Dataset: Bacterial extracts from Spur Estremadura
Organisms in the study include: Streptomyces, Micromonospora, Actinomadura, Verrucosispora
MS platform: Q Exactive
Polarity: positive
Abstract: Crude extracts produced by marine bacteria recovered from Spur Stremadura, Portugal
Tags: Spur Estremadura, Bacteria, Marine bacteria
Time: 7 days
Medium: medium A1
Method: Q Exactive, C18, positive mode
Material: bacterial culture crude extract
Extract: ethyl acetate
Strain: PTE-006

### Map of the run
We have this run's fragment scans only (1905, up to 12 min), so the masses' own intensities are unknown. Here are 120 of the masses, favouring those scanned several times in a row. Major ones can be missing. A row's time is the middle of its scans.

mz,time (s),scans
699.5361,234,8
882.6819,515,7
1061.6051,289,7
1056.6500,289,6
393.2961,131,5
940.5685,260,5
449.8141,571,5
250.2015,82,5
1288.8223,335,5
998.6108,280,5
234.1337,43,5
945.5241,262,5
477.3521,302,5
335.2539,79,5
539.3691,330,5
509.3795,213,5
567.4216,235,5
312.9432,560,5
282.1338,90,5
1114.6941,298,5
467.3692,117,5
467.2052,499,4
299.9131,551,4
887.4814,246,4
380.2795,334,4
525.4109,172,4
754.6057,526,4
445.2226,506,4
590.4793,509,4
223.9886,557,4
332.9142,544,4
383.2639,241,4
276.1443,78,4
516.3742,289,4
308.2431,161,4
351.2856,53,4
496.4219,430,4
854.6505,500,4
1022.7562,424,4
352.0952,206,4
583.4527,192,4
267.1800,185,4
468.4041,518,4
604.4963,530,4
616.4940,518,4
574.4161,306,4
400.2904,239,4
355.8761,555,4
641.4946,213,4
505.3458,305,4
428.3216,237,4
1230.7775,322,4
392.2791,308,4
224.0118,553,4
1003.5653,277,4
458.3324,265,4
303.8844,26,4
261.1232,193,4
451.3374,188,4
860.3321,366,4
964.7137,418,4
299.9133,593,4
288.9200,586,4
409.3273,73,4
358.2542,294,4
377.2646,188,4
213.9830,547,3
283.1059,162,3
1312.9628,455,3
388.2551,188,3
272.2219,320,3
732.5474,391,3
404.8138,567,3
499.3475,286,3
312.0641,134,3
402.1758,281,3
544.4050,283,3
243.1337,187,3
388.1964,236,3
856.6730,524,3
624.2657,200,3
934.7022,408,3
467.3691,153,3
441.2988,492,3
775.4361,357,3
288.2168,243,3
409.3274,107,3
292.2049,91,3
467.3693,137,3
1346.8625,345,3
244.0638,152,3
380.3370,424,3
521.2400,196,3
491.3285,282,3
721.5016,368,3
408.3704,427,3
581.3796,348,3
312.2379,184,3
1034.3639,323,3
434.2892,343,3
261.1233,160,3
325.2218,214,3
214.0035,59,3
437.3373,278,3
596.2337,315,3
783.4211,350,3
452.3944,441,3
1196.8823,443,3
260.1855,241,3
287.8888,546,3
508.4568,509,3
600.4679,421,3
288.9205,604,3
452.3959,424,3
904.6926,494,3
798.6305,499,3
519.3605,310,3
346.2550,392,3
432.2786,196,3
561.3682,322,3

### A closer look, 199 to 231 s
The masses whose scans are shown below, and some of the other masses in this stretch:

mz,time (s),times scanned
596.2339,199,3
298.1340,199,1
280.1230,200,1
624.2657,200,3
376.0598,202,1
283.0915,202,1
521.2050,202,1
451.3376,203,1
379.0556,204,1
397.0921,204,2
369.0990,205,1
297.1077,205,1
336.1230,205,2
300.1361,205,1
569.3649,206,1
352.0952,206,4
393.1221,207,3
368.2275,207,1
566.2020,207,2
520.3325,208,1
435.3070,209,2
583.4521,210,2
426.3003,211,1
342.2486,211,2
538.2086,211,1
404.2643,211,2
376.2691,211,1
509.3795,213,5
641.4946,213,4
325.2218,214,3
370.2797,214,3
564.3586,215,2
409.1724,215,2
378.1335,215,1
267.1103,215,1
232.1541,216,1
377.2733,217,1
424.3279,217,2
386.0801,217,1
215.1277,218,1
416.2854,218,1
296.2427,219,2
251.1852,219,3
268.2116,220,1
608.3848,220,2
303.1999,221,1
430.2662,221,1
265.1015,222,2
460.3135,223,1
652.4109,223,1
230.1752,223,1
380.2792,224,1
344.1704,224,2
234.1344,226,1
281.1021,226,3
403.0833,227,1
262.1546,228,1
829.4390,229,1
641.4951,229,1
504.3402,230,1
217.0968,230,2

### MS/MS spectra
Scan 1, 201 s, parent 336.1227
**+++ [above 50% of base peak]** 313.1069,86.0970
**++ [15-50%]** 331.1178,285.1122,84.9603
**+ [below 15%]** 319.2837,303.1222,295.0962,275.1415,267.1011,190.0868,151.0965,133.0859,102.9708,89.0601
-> By mass alone: 89.0601 C4H9O2+, 86.0970 C5H12N+.

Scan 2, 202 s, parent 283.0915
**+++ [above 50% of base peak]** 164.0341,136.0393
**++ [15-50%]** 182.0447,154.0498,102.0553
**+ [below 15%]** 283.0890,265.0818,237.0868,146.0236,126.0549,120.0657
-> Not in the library, but it fragments like methyl 2-[(3-formamido-2-hydroxybenzoyl)amino]-3-hydroxybutanoate (COC(=O)C(NC(=O)c1cccc(NC=O)c1O)C(C)O) offset by -14.0157 = -CH2. (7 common, 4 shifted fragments) Formula C12H14N2O6, [M+H]+. Treat the relationship as a lead only.
Assigned peaks: 265.0818 C12H13N2O5+ loss of H2O; 237.0868 C11H13N2O4+ loss of CH2O2; 182.0447 C8H8NO4+ loss of C4H7NO2; 164.0341 C8H6NO3+ loss of C4H9NO3; 154.0498 C7H8NO3+ loss of C5H7NO3; 136.0393 C7H6NO2+ loss of C5H9NO4; 126.0549 C6H8NO2+ loss of C6H7NO4; 120.0657 C4H10NO3+ loss of C8H5NO3; 102.0553 C4H8NO2+ loss of C8H7NO4

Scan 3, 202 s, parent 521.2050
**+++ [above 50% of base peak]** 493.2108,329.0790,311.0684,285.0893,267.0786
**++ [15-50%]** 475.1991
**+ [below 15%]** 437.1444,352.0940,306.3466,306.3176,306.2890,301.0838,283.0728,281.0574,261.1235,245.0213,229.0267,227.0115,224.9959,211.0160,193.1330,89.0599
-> Precursor loses CO to 493.2108, CH2O2 to 475.1991. By mass alone: 89.0599 C4H9O2+. Formula candidates: C26H34ClN2O7+, score 0.10.

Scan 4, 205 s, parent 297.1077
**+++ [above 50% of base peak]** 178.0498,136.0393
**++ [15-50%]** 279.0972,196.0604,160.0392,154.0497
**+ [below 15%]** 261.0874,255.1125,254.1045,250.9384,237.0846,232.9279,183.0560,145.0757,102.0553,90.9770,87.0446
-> C13H17N2O6+; most likely C13H16N2O6 as [M+H]+. No structure assigned. Class: Benzene and substituted derivatives.
Assigned peaks: 279.0972 C13H15N2O5+ loss of H2O; 261.0874 C13H13N2O4+ loss of 2 H2O; 196.0604 C9H10NO4+ loss of C4H7NO2; 178.0498 C9H8NO3+ loss of C4H9NO3; 160.0392 C9H6NO2+ loss of C4H11NO4; 154.0497 C7H8NO3+ loss of C6H9NO3; 136.0393 C7H6NO2+ loss of C6H11NO4; 102.0553 C4H8NO2+ loss of C9H9NO4
Ranked candidates for C13H16N2O6 [M+H]+: CC(=O)Nc1cccc(C(=O)NC(C(=O)O)C(C)O)c1O (in silico) (12%); other (88%)

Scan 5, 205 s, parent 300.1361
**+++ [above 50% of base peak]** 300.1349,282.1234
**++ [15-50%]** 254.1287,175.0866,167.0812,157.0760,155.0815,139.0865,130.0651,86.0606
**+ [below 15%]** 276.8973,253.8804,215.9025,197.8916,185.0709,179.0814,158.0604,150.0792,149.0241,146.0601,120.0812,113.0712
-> By mass alone: 157.0760 C10H9N2+, 155.0815 C7H11N2O2+, 139.0865 C7H11N2O+, 130.0651 C9H8N+, 113.0712 C5H9N2O+, 86.0606 C4H8NO+.

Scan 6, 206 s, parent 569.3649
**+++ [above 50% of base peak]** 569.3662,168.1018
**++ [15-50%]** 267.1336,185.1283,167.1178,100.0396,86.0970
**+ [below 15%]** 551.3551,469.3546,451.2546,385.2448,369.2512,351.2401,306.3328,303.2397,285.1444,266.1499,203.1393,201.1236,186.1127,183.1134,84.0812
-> C27H49N6O7+; most likely C27H48N6O7 as [M+H]+. No structure assigned.
Assigned peaks: 569.3662 C27H49N6O7+ (precursor); 551.3551 C27H47N6O6+ loss of H2O; 451.2546 C22H35N4O6+ loss of C5H14N2O; 385.2448 C18H33N4O5+ loss of C9H16N2O2; 351.2401 C18H31N4O3+; 303.2397 C14H31N4O3+; 285.1444 C13H21N2O5+; 267.1336 C13H19N2O4+; 266.1499 C13H20N3O3+; 203.1393 C9H19N2O3+; 201.1236 C9H17N2O3+; 186.1127 C9H16NO3+; 185.1283 C9H17N2O2+; 183.1134 C9H15N2O2+; 168.1018 C9H14NO2+; 167.1178 C9H15N2O+; 100.0396 C4H6NO2+; 86.0970 C5H12N+; 84.0812 C5H10N+

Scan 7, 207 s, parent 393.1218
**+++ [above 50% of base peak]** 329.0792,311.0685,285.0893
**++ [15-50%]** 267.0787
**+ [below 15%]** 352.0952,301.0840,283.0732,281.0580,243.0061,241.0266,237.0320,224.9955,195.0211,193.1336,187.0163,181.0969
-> Probably not a sample metabolite as such: iron adduct ion, FeC18H27NO5+.

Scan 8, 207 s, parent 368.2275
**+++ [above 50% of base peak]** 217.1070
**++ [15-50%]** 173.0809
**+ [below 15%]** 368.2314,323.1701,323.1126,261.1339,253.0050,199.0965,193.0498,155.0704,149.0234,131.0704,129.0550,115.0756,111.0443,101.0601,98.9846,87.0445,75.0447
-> Ion formula probably C16H34NO8+. This ion alone may not settle the call. Much of the strong signal is not assigned to this ion.

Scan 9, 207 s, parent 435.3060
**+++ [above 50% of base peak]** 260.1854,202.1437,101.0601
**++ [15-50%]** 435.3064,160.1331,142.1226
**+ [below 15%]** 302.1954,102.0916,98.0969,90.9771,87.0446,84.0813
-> Formula candidates: C21H43N2O7+, score 0.77. If C21H43N2O7+: fragment formulas: 302.1954 C15H28NO5+, 260.1854 C13H26NO4+, 202.1437 C10H20NO3+, 160.1331 C8H18NO2+, 142.1226 C8H16NO+, 101.0601 C5H9O2+, 87.0446 C4H7O2+, 84.0813 C5H10N+.

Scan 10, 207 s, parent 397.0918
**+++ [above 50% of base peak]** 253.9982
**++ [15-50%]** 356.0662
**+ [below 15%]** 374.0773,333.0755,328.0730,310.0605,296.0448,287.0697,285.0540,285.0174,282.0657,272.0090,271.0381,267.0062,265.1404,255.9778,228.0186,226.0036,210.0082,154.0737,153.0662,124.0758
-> Probably not a sample metabolite as such: iron adduct ion, FeC17H25O7+.

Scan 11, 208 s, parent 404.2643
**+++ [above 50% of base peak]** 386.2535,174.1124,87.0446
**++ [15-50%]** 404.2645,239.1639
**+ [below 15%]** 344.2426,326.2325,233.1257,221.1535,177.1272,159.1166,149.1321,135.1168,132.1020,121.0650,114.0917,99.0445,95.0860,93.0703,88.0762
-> Ion formula probably C20H38NO7+.
Assigned peaks: 404.2645 C20H38NO7+ (precursor); 386.2535 C20H36NO6+ loss of H2O; 326.2325 C18H32NO4+ loss of C2H6O3; 239.1639 C14H23O3+ loss of C6H15NO4; 177.1272 C12H17O+; 174.1124 C8H16NO3+; 135.1168 C10H15+; 132.1020 C6H14NO2+; 88.0762 C4H10NO+; 87.0446 C4H7O2+

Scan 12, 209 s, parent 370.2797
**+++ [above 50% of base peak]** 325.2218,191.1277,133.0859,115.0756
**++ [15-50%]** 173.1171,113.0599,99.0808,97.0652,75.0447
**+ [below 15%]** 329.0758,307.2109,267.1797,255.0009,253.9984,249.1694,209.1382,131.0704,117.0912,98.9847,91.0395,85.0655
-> C17H40NO7+; most likely C17H36O7 as [M+NH4]+. No structure assigned.
Assigned peaks: 325.2218 C15H33O7+ loss of C2H7N; 307.2109 C15H31O6+; 267.1797 C12H27O6+ loss of C5H13NO; 209.1382 C9H21O5+ loss of C8H19NO2; 191.1277 C9H19O4+; 173.1171 C9H17O3+; 133.0859 C6H13O3+; 117.0912 C6H13O2+; 115.0756 C6H11O2+; 113.0599 C6H9O2+; 99.0808 C6H11O+; 97.0652 C6H9O+; 91.0395 C3H7O3+; 75.0447 C3H7O2+

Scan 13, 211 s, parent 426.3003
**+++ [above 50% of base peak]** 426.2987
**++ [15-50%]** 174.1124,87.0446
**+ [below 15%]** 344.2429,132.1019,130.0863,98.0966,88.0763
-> Tentatively Jervine, CC1=C2C(=O)C3C(CC=C4CC(O)CCC43C)C2CCC12OC1CC(C)CNC1C2C (C27H39NO3, [M+H]+).
Assigned peaks: 426.2987 C27H40NO3+ (precursor); 174.1124 C8H16NO3+; 132.1019 C6H14NO2+; 130.0863 C6H12NO2+; 88.0763 C4H10NO+; 87.0446 C4H7O2+
Ranked candidates for C27H39NO3 [M+H]+: Jervine, CC1=C2C(=O)C3C(CC=C4CC(O)CCC43C)C2CCC12OC1CC(C)CNC1C2C (62%); other (38%)

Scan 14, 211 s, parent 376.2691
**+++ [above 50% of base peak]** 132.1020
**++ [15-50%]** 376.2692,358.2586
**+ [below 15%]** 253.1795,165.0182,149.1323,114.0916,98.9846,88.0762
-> Ion formula probably C19H38NO6+.
Assigned peaks: 376.2692 C19H38NO6+ (precursor); 358.2586 C19H36NO5+ loss of H2O; 132.1020 C6H14NO2+; 114.0916 C6H12NO+

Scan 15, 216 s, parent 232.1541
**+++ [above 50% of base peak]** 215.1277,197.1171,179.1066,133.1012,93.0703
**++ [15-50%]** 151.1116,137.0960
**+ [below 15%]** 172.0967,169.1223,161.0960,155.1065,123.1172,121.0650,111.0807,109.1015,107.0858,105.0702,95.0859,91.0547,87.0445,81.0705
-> C11H22NO4+; most likely C11H18O4 as [M+NH4]+. No structure assigned.
Assigned peaks: 215.1277 C11H19O4+ loss of NH3; 197.1171 C11H17O3+ loss of H2O + NH3; 179.1066 C11H15O2+ loss of 2 H2O + NH3; 172.0967 C8H14NO3+ loss of C3H8O; 169.1223 C10H17O2+ loss of CH5NO2; 161.0960 C11H13O+; 155.1065 C9H15O2+ loss of C2H7NO2; 151.1116 C10H15O+; 137.0960 C9H13O+; 133.1012 C10H13+; 121.0650 C8H9O+; 111.0807 C7H11O+ loss of C4H11NO3; 109.1015 C8H13+ loss of C3H9NO4; 93.0703 C7H9+; 87.0445 C4H7O2+ loss of C7H15NO2

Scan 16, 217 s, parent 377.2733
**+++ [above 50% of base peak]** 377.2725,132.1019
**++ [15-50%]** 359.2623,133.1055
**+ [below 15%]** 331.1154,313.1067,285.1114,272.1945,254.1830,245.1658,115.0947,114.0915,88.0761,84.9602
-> Precursor loses H2O to 359.2623. By mass alone: 132.1019 C6H14NO2+, 114.0915 C6H12NO+.

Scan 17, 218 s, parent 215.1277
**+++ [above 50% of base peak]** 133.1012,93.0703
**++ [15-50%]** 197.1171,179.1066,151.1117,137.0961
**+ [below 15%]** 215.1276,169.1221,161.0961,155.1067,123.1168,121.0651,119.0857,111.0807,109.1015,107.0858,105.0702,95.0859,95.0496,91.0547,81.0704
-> Comes out with scan 15, and the two masses fit one molecule, C11H18O4, as [M+NH4]+ there and [M+H]+ here. The ion is then C11H19O4+.
Assigned peaks: 215.1276 C11H19O4+ (precursor); 197.1171 C11H17O3+ loss of H2O; 179.1066 C11H15O2+ loss of 2 H2O; 169.1221 C10H17O2+ loss of CH2O2; 161.0961 C11H13O+ loss of 3 H2O; 151.1117 C10H15O+ loss of CH2O2 + H2O; 137.0961 C9H13O+ loss of C2H6O3; 133.1012 C10H13+; 121.0651 C8H9O+; 111.0807 C7H11O+ loss of C4H8O3; 109.1015 C8H13+ loss of C3H6O4; 107.0858 C8H11+ loss of C3H8O4; 105.0702 C8H9+; 95.0859 C7H11+ loss of C4H8O4; 93.0703 C7H9+ loss of C4H10O4; 91.0547 C7H7+

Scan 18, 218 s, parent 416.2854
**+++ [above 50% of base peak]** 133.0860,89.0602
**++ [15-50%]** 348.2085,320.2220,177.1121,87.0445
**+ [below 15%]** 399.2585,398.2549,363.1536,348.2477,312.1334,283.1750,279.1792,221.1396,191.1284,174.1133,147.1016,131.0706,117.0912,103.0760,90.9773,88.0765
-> C18H42NO9+; most likely C18H38O9 as [M+NH4]+. No structure assigned. Class: Organooxygen compounds.
Assigned peaks: 399.2585 C18H39O9+ loss of NH3; 221.1396 C10H21O5+; 177.1121 C8H17O4+; 174.1133 C8H16NO3+; 147.1016 C7H15O3+; 133.0860 C6H13O3+; 131.0706 C6H11O3+; 103.0760 C5H11O2+; 89.0602 C4H9O2+; 87.0445 C4H7O2+
Ranked candidates for C18H38O9 [M+NH4]+: CC(O)COC(C)COCCOCCOCCOCCOCCOCCO (in silico) (13%); COCCOCCOCCOCCOCCOCCOCCOCCCO (5%); COCCOCCOCCOCCOCCOCCOCCOCCOC (5%); CC(CO)OCC(C)OCCOCCOCCOCCOCCOCCO (in silico) (3%); other (74%)

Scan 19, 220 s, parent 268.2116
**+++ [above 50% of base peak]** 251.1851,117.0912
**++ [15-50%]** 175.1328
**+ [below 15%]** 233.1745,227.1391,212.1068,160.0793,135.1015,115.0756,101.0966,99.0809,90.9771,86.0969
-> C12H30NO5+; most likely C12H26O5 as [M+NH4]+. No structure assigned. Class: Organooxygen compounds.
Assigned peaks: 251.1851 C12H27O5+ loss of NH3; 233.1745 C12H25O4+ loss of H2O + NH3; 175.1328 C9H19O3+; 117.0912 C6H13O2+; 115.0756 C6H11O2+; 99.0809 C6H11O+
Ranked candidates for C12H26O5 [M+NH4]+: 3-[3-[3-(3-hydroxypropoxy)propoxy]propoxy]propan-1-ol, OCCCOCCCOCCCOCCCO (22%); CC(O)COCC(C)OC(C)COCC(C)O (10%); CC(O)COC(C)COCC(C)OCC(C)O (3%); other (65%)

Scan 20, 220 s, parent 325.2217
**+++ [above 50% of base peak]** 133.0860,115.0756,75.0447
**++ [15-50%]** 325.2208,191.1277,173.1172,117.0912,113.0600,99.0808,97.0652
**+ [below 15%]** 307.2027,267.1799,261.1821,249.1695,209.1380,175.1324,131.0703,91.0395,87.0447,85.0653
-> C15H33O7+; most likely C15H32O7 as [M+H]+. No structure assigned.
Assigned peaks: 325.2208 C15H33O7+ (precursor); 267.1799 C12H27O6+ loss of C3H6O; 249.1695 C12H25O5+ loss of C3H8O2; 191.1277 C9H19O4+ loss of C6H14O3; 173.1172 C9H17O3+; 133.0860 C6H13O3+ loss of C9H20O4; 117.0912 C6H13O2+; 115.0756 C6H11O2+; 113.0600 C6H9O2+; 99.0808 C6H11O+; 97.0652 C6H9O+; 91.0395 C3H7O3+; 75.0447 C3H7O2+
Ranked candidates for C15H32O7 [M+H]+: CC(O)COCC(COCC(C)OCC(C)O)OCC(C)O (12%); CC(O)COC(C)COCC(O)COC(C)COC(C)CO (5%); other (83%)

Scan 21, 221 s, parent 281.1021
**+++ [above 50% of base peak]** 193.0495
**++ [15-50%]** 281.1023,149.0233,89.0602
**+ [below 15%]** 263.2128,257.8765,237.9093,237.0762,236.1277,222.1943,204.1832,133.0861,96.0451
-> Composition C14H17O6+; not identified further.
Assigned peaks: 281.1023 C14H17O6+ (precursor); 193.0495 C10H9O4+ loss of C4H8O2; 149.0233 C8H5O3+ loss of C6H12O3; 133.0861 C6H13O3+ loss of C8H4O3; 89.0602 C4H9O2+ loss of C10H8O4

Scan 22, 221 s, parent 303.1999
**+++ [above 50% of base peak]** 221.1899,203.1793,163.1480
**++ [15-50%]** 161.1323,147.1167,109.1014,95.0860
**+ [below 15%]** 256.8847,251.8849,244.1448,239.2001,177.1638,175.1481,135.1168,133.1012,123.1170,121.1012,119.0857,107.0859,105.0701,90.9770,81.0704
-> Formula candidates: C16H31O3S+, score 0.53. If C16H31O3S+: assigned ions: 239.2001 C15H27O2+, 221.1899 C15H25O+, 203.1793 C15H23+, 177.1638 C13H21+, 175.1481 C13H19+, 163.1480 C12H19+, 161.1323 C12H17+, 147.1167 C11H15+, 135.1168 C10H15+, 133.1012 C10H13+, 123.1170 C9H15+, 121.1012 C9H13+, 119.0857 C9H11+, 109.1014 C8H13+, 107.0859 C8H11+, 105.0701 C8H9+, 95.0860 C7H11+, 81.0704 C6H9+.

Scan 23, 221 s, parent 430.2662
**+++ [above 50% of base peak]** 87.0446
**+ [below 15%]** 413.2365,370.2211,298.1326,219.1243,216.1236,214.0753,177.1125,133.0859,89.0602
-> C18H40NO10+; most likely C18H36O10 as [M+NH4]+. No structure assigned.
Assigned peaks: 133.0859 C6H13O3+; 89.0602 C4H9O2+; 87.0446 C4H7O2+
Ranked candidates for C18H36O10 [M+NH4]+: CC(=O)OCCOCCOCCOCCOCCOCCOCCOCCO (in silico) (19%); OCCOCCOCCOC=COCCOCCOCCOCCOCCO (4%); other (77%)

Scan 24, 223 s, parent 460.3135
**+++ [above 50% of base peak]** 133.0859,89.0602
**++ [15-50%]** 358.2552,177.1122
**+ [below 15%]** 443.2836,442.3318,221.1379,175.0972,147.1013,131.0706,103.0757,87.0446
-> C20H46NO10+; most likely C20H42O10 as [M+NH4]+. No structure assigned. Class: Organooxygen compounds.
Assigned peaks: 177.1122 C8H17O4+; 133.0859 C6H13O3+; 89.0602 C4H9O2+; 87.0446 C4H7O2+
Ranked candidates for C20H42O10 [M+NH4]+: CC(O)COC(C)COCCOCCOCCOCCOCCOCCOCCO (in silico) (9%); CC(CO)OCC(C)OCCOCCOCCOCCOCCOCCOCCO (in silico) (6%); other (85%)

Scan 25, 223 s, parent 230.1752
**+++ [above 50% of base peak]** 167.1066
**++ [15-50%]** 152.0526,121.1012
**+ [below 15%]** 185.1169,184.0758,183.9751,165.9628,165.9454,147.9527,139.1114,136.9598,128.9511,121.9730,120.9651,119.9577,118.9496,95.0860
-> Formula candidates: C12H24NO3+, score 0.61. If right, neutral C12H23NO3, [M+H]+. If C12H24NO3+: peaks explained: 185.1169 C10H17O3+, 167.1066 C10H15O2+, 121.1012 C9H13+.

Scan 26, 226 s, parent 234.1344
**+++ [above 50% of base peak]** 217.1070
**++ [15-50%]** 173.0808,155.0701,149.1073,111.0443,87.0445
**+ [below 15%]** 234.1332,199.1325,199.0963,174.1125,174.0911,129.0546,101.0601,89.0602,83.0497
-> Composition C10H20NO5+; not identified further.
Assigned peaks: 234.1332 C10H20NO5+ (precursor); 217.1070 C10H17O5+ loss of NH3; 199.0963 C10H15O4+ loss of H2O + NH3; 174.1125 C8H16NO3+ loss of C2H4O2; 173.0808 C8H13O4+ loss of C2H7NO; 155.0701 C8H11O3+; 129.0546 C6H9O3+ loss of C4H11NO2; 111.0443 C6H7O2+; 87.0445 C4H7O2+ loss of C6H13NO3

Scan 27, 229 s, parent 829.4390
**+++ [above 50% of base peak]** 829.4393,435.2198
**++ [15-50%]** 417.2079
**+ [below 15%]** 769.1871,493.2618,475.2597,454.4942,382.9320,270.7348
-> Tentatively Cellulose hydroxyethylate, CC(O)COCC1OC(OC2C(COCC(C)O)OC(OCC(C)O)C(OCC(C)O)C2OCC(C)O)C(OCC(C)O)C(OCC(C)O)C1OCC(C)O or a related isomer (C36H70O19, [M+Na]+).
Assigned peaks: 829.4393 C36H70NaO19+ (precursor); 493.2618 C21H42NaO11+; 435.2198 C18H36NaO10+; 417.2079 C27H29O4+
Ranked candidates for C36H70O19 [M+Na]+: Cellulose hydroxyethylate, CC(O)COCC1OC(OC2C(COCC(C)O)OC(OCC(C)O)C(OCC(C)O)C2OCC(C)O)C(OCC(C)O)C(OCC(C)O)C1OCC(C)O (36%); CC(O)COCC1OC(OC2(COCC(C)O)OC(COCC(C)O)C(OCC(C)O)C2OCC(C)O)C(OCC(C)O)C(OCC(C)O)C1OCC(C)O (25%); other (39%)

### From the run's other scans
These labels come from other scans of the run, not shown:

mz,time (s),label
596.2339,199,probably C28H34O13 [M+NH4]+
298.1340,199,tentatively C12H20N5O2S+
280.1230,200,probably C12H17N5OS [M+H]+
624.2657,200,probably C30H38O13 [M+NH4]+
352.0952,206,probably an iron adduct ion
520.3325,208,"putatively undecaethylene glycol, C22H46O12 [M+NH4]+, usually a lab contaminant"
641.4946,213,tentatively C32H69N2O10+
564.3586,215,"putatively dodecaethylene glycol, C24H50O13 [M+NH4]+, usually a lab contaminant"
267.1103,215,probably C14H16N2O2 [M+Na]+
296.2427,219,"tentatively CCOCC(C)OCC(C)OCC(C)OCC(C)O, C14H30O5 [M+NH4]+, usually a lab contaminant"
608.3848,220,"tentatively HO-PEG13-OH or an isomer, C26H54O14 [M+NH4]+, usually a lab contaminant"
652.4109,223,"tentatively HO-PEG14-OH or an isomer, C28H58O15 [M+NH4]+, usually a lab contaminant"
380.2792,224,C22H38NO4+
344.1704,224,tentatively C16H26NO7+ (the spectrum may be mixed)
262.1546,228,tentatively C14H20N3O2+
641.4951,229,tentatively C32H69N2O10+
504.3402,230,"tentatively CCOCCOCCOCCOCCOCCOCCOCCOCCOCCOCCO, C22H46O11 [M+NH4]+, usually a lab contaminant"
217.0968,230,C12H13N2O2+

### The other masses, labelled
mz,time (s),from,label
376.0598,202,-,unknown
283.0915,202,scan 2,probably C12H14N2O6 [M+H]+
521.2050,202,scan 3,unknown
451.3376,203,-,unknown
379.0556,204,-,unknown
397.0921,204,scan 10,probably an iron adduct ion
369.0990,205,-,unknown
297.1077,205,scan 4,probably C13H16N2O6 [M+H]+
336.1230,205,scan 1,unknown
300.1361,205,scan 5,unknown
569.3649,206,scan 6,probably C27H48N6O7 [M+H]+
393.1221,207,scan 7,probably an iron adduct ion
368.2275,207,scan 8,tentatively C16H34NO8+ (the spectrum may be mixed)
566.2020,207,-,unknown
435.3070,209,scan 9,unknown
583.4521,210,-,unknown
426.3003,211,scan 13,"tentatively Jervine, C27H39NO3 [M+H]+"
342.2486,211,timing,probably [M+NH4]+ of the molecule that gives 325.2218 (C15H32O7)
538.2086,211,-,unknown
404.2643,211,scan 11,tentatively C20H38NO7+
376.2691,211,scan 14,tentatively C19H38NO6+
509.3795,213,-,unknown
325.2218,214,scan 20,probably C15H32O7 [M+H]+
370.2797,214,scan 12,probably C17H36O7 [M+NH4]+
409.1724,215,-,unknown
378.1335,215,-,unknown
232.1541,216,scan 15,probably C11H18O4 [M+NH4]+
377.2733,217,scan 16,unknown
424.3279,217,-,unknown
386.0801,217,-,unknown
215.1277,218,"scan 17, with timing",probably [M+H]+ of the molecule that gives 232.1541 (C11H18O4)
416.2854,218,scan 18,probably C18H38O9 [M+NH4]+
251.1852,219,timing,probably [M+H]+ of the molecule that gives 268.2116 (C12H26O5)
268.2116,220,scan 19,probably C12H26O5 [M+NH4]+
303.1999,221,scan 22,unknown
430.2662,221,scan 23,probably C18H36O10 [M+NH4]+
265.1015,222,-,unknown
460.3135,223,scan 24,probably C20H42O10 [M+NH4]+
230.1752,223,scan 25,unknown
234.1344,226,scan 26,C10H20NO5+
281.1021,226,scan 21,C14H17O6+
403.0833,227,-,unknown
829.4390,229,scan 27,"tentatively Cellulose hydroxyethylate or an isomer, C36H70O19 [M+Na]+, usually a lab contaminant"

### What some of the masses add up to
- At 214 s, 2 masses probably come from one molecule, C15H32O7: 325.2218 [M+H]+ and 342.2486 [M+NH4]+.
- At 216 s, 2 masses probably come from one molecule, C11H18O4: 232.1541 [M+NH4]+ and 215.1277 [M+H]+.
- At 220 s, 2 masses probably come from one molecule, C12H26O5: 268.2116 [M+NH4]+ and 251.1852 [M+H]+.